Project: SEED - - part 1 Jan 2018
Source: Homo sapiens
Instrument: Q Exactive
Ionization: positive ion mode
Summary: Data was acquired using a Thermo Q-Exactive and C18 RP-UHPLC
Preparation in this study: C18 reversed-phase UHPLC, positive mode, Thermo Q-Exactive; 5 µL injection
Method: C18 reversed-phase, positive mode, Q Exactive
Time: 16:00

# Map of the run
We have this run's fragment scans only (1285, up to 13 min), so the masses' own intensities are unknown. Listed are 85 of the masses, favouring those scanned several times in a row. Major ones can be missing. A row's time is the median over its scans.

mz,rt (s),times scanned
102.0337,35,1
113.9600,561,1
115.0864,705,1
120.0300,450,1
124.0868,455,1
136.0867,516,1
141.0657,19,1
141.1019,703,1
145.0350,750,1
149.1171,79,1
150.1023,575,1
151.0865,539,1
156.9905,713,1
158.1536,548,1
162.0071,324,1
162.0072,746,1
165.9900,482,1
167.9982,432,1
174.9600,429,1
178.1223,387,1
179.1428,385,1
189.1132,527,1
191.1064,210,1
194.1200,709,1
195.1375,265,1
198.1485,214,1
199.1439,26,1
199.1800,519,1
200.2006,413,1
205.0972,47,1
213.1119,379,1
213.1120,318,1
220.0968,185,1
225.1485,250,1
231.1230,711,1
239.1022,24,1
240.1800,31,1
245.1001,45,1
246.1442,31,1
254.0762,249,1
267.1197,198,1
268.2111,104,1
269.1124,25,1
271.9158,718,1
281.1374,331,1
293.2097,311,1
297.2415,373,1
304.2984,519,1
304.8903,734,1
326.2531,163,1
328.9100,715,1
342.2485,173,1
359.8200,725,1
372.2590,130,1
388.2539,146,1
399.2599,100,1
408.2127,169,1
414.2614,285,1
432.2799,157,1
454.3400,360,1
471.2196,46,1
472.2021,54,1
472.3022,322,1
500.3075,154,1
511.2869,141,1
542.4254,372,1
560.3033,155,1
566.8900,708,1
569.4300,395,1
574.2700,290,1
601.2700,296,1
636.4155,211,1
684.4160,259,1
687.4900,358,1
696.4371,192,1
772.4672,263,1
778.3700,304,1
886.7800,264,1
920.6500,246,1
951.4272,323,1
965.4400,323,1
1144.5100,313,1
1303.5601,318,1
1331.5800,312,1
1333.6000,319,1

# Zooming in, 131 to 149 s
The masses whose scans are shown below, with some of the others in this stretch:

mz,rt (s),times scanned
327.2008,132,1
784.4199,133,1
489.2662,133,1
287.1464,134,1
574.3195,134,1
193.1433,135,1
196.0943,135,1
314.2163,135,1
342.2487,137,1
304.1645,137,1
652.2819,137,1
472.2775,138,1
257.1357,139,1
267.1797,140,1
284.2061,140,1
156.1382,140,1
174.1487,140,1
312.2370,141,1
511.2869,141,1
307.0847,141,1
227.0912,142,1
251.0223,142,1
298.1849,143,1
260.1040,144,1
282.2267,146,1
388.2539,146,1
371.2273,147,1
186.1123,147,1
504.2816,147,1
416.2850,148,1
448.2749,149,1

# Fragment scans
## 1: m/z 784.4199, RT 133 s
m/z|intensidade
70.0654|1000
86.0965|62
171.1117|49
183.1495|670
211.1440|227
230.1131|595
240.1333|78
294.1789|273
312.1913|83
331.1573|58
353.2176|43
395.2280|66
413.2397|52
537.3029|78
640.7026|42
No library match. Formula: undetermined. By mass alone: 86.0965 C5H12N+, 70.0654 C4H8N+.

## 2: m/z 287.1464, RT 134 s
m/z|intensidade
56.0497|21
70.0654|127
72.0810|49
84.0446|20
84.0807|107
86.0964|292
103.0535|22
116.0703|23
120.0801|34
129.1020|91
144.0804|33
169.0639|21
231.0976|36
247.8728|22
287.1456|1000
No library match. Formula: undetermined. By mass alone: 144.0804 C10H10N+, 129.1020 C6H13N2O+, 120.0801 C8H10N+, 116.0703 C5H10NO2+, 103.0535 C8H7+, 86.0964 C5H12N+, 84.0807 C5H10N+, 84.0446 C4H6NO+, 72.0810 C4H10N+, 70.0654 C4H8N+, 56.0497 C3H6N+.

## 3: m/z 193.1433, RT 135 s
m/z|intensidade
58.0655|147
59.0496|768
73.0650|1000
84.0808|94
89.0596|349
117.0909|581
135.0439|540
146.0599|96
Ion C9H21O4+, likely [M+H]+ of C9H20O4; structure open. (p = 0.99). Class: Organooxygen compounds.
Peak formulas, by exact mass: 117.0909 C6H13O2+ loss of C3H8O2; 89.0596 C4H9O2+; 73.0650 C4H9O+; 59.0496 C3H7O+

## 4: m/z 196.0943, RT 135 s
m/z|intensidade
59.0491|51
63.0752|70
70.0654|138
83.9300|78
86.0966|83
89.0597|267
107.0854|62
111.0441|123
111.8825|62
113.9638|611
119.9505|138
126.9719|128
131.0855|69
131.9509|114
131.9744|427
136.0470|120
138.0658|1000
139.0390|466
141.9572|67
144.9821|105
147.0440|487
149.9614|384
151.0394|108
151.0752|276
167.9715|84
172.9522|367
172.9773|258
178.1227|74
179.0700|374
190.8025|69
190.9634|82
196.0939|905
Composition C8H15NNaO3+; not identified further. This ion alone may not settle the call.

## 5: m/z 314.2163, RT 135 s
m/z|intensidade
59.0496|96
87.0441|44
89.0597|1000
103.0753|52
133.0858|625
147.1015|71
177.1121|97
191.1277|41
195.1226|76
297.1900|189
Ion C13H32NO7+, likely [M+NH4]+ of C13H28O7; structure open. (p = 1.00). Class: Organooxygen compounds.
Peak formulas, by exact mass: 297.1900 C13H29O7+ loss of NH3; 195.1226 C8H19O5+; 147.1015 C7H15O3+; 133.0858 C6H13O3+; 103.0753 C5H11O2+; 89.0597 C4H9O2+; 87.0441 C4H7O2+; 59.0496 C3H7O+

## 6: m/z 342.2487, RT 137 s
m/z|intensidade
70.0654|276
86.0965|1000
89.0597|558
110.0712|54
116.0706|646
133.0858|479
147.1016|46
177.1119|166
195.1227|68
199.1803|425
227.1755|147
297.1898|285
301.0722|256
Tentative composition C15H36NO7+. This scan alone may not settle the call. (p = 0.75).
Peak formulas, by exact mass: 297.1898 C13H29O7+ loss of C2H7N; 195.1227 C8H19O5+; 177.1119 C8H17O4+; 147.1016 C7H15O3+; 133.0858 C6H13O3+; 89.0597 C4H9O2+

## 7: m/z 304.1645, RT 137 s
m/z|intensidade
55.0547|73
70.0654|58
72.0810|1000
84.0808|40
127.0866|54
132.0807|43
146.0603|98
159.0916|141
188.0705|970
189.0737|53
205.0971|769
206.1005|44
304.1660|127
[M+H]+ of Val-trp (C16H21N3O3); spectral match. CC(C)C(N)C(=O)NC(Cc1c[nH]c2ccccc12)C(=O)O. (Carboxylic acids and derivatives).
Peak formulas, by exact mass: 304.1660 C16H22N3O3+ precursor; 205.0971 C11H13N2O2+ (*NC(Cc1c[nH]c2ccccc12)C(=O)O); 188.0705 C11H10NO2+ (*C(Cc1c[nH]c2ccccc12)C(=O)O); 159.0916 C10H11N2+ tryptophan immonium; 146.0603 C9H8NO+; 132.0807 C9H10N+ (*Cc1c[nH]c2ccccc12); 127.0866 C6H11N2O+; 84.0808 C5H10N+; 72.0810 C4H10N+ valine immonium; 70.0654 C4H8N+; 55.0547 C4H7+

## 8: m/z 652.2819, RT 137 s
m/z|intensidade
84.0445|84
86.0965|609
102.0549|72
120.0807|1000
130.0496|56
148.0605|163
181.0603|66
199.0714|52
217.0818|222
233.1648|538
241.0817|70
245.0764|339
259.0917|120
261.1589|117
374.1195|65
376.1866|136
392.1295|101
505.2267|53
Ion C29H42N5O12+, likely [M+H]+ of C29H41N5O12; structure open. (p = 0.99). Class: Polypeptides.
Chance of each structure for C29H41N5O12 [M+H]+: CCC(C)C(NC(=O)C(N)Cc1ccccc1)C(=O)NC(CC(=O)O)C(=O)NC(CCC(=O)O)C(=O)NC(CCC(=O)O)C(=O)O (in silico): 15%; CC(C)CC(NC(=O)C(N)Cc1ccccc1)C(=O)NC(CC(=O)O)C(=O)NC(CCC(=O)O)C(=O)NC(CCC(=O)O)C(=O)O (in silico): 6%; other: 79%
Peak formulas, by exact mass: 505.2267 C23H37O12+; 392.1295 C14H22N3O10+; 376.1866 C19H26N3O5+; 374.1195 C14H20N3O9+; 261.1589 C15H21N2O2+; 259.0917 C10H15N2O6+; 245.0764 C9H13N2O6+; 241.0817 C10H13N2O5+; 233.1648 C14H21N2O+; 217.0818 C8H13N2O5+; 199.0714 C8H11N2O4+; 181.0603 C8H9N2O3+; 148.0605 C5H10NO4+; 130.0496 C5H8NO3+; 120.0807 C8H10N+; 102.0549 C4H8NO2+; 86.0965 C5H12N+; 84.0445 C4H6NO+

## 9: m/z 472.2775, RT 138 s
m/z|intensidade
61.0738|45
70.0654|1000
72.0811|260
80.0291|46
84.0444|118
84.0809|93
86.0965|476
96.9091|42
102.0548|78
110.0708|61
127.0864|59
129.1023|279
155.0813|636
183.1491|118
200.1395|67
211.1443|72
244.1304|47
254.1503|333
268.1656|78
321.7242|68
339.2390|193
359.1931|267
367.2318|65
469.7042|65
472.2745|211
Tentative composition C21H38N5O7+. The call may need more than this one scan. (p = 0.58).
Peak formulas, by exact mass: 472.2745 C21H38N5O7+ precursor; 359.1931 C15H27N4O6+; 268.1656 C13H22N3O3+; 254.1503 C12H20N3O3+; 211.1443 C11H19N2O2+; 200.1395 C9H18N3O2+; 183.1491 C10H19N2O+; 155.0813 C7H11N2O2+; 129.1023 C6H13N2O+; 127.0864 C6H11N2O+; 110.0708 C5H8N3+; 102.0548 C4H8NO2+; 86.0965 C5H12N+; 84.0809 C5H10N+; 84.0444 C4H6NO+; 72.0811 C4H10N+; 70.0654 C4H8N+

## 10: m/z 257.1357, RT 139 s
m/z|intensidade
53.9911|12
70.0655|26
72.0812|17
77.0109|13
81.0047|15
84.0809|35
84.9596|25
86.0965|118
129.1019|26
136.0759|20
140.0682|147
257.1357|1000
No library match. Formula: undetermined. By mass alone: 136.0759 C8H10NO+, 129.1019 C6H13N2O+, 86.0965 C5H12N+, 84.0809 C5H10N+, 70.0655 C4H8N+.

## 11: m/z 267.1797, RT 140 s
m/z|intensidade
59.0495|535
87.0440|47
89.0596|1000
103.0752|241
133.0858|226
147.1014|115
Composition C12H27O6+; not identified further. (p = 1.00). Class: Organooxygen compounds.
Peak formulas, by exact mass: 147.1014 C7H15O3+; 133.0858 C6H13O3+; 103.0752 C5H11O2+; 89.0596 C4H9O2+; 87.0440 C4H7O2+; 59.0495 C3H7O+

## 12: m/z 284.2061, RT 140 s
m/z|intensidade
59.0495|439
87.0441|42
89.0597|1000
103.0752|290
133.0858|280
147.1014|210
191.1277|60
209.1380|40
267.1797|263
Ion C12H30NO6+, likely [M+NH4]+ of C12H26O6; structure open. (p = 1.00). Class: Organooxygen compounds.
Chance of each structure for C12H26O6 [M+NH4]+: CC(CO)OCC(C)OCCOCCOCCO (in silico): 5%; CC(O)COC(C)COCCOCCOCCO (in silico): 5%; COCCOCCOCCOCCOC(C)CO: 3%; other: 87%
Peak formulas, by exact mass: 267.1797 C12H27O6+ loss of NH3; 209.1380 C9H21O5+ loss of C3H9NO; 191.1277 C9H19O4+; 147.1014 C7H15O3+; 133.0858 C6H13O3+; 103.0752 C5H11O2+; 89.0597 C4H9O2+; 87.0441 C4H7O2+; 59.0495 C3H7O+

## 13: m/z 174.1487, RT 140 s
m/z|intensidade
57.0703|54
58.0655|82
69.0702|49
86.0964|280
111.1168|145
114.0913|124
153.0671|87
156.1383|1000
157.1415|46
Ion C9H20NO2+, likely [M+H]+ of C9H19NO2; structure open. (p = 0.85).
Peak formulas, by exact mass: 156.1383 C9H18NO+ loss of H2O; 114.0913 C6H12NO+ loss of C3H8O; 111.1168 C8H15+ loss of CH5NO2; 86.0964 C5H12N+ loss of C4H8O2; 69.0702 C5H9+; 58.0655 C3H8N+; 57.0703 C4H9+

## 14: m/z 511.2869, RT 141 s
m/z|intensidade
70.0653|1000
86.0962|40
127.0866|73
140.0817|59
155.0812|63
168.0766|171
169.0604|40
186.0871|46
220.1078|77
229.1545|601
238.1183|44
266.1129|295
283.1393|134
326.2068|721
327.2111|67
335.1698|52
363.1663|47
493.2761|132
Ion C23H39N6O7+, likely [M+H]+ of C23H38N6O7; structure open. (p = 1.00). Class: Polypeptides.
Peak formulas, by exact mass: 493.2761 C23H37N6O6+ loss of H2O; 363.1663 C17H23N4O5+; 335.1698 C16H23N4O4+; 326.2068 C16H28N3O4+; 283.1393 C12H19N4O4+; 266.1129 C12H16N3O4+; 238.1183 C11H16N3O3+; 229.1545 C11H21N2O3+; 220.1078 C11H14N3O2+; 186.0871 C7H12N3O3+; 169.0604 C7H9N2O3+; 168.0766 C7H10N3O2+; 155.0812 C7H11N2O2+; 140.0817 C6H10N3O+; 127.0866 C6H11N2O+; 86.0962 C5H12N+; 70.0653 C4H8N+

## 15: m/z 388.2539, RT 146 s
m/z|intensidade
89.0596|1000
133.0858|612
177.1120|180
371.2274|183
[M+NH4]+ of C16H34O9: Octaethylene glycol, OCCOCCOCCOCCOCCOCCOCCOCCO. (p = 0.90). Class: Organooxygen compounds.
Chance of each structure for C16H34O9 [M+NH4]+: Octaethylene glycol, OCCOCCOCCOCCOCCOCCOCCOCCO: 90%; other: 10%
Peak formulas, by exact mass: 371.2274 C16H35O9+ loss of NH3; 177.1120 C8H17O4+ (*CCOCCOCCOCCO); 133.0858 C6H13O3+ (*CCOCCOCCO); 89.0596 C4H9O2+ (*CCOCCO)

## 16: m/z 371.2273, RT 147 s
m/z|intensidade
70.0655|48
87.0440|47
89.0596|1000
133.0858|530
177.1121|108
Appears at about the same time as scan 15, and the two masses fit one molecule, C16H34O9, as [M+NH4]+ there and [M+H]+ here. [M+H]+ of C16H34O9: Octaethylene glycol, OCCOCCOCCOCCOCCOCCOCCOCCO. (p = 0.91). Class: Organooxygen compounds.
Chance of each structure for C16H34O9 [M+H]+: Octaethylene glycol, OCCOCCOCCOCCOCCOCCOCCOCCO: 91%; other: 9%
Peak formulas, by exact mass: 177.1121 C8H17O4+ (*CCOCCOCCOCCO); 133.0858 C6H13O3+ (*CCOCCOCCO); 89.0596 C4H9O2+ (*CCOCCO); 87.0440 C4H7O2+

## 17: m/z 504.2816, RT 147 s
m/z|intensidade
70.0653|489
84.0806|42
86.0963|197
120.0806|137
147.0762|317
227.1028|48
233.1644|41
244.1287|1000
Composition C25H38N5O6+; not identified further. (p = 1.00). Class: Polypeptides.
Peak formulas, by exact mass: 244.1287 C10H18N3O4+; 233.1644 C14H21N2O+; 227.1028 C10H15N2O4+; 147.0762 C5H11N2O3+; 120.0806 C8H10N+; 86.0963 C5H12N+; 84.0806 C5H10N+; 70.0653 C4H8N+

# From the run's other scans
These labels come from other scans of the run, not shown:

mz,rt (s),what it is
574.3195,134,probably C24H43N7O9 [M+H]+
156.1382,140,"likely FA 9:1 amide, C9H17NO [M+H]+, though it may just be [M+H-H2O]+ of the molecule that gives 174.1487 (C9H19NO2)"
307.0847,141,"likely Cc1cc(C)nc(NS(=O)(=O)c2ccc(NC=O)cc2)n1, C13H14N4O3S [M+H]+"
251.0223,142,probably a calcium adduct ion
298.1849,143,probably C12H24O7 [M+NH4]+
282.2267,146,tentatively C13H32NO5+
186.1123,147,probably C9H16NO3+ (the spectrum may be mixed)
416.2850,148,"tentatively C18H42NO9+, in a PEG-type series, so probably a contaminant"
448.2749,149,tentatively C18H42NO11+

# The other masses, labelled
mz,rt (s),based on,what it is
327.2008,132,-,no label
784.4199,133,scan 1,no label
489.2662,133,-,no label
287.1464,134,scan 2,no label
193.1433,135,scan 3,probably C9H20O4 [M+H]+
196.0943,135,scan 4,probably C8H15NNaO3+
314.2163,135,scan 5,probably C13H28O7 [M+NH4]+
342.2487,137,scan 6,tentatively C15H36NO7+
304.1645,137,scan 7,"putatively Val-trp, C16H21N3O3 [M+H]+"
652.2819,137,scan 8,probably C29H41N5O12 [M+H]+
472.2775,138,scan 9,tentatively C21H38N5O7+
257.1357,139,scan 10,no label
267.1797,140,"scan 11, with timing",probably [M+H]+ of the molecule that gives 284.2061 (C12H26O6)
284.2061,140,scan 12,probably C12H26O6 [M+NH4]+
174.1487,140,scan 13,probably C9H19NO2 [M+H]+
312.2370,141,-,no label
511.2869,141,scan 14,probably C23H38N6O7 [M+H]+
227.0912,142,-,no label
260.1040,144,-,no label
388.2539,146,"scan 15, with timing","probably [M+NH4]+ of the molecule that gives 371.2273 (Octaethylene glycol), usually a lab contaminant"
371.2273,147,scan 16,"Octaethylene glycol, C16H34O9 [M+H]+, usually a lab contaminant"
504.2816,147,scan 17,C25H38N5O6+

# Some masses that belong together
- At 140 s, 2 masses probably come from one molecule, C12H26O6: 284.2061 [M+NH4]+ and 267.1797 [M+H]+.
- At 147 s, 2 masses probably come from one molecule, Octaethylene glycol (C16H34O9), usually a lab contaminant: 371.2273 [M+H]+ and 388.2539 [M+NH4]+.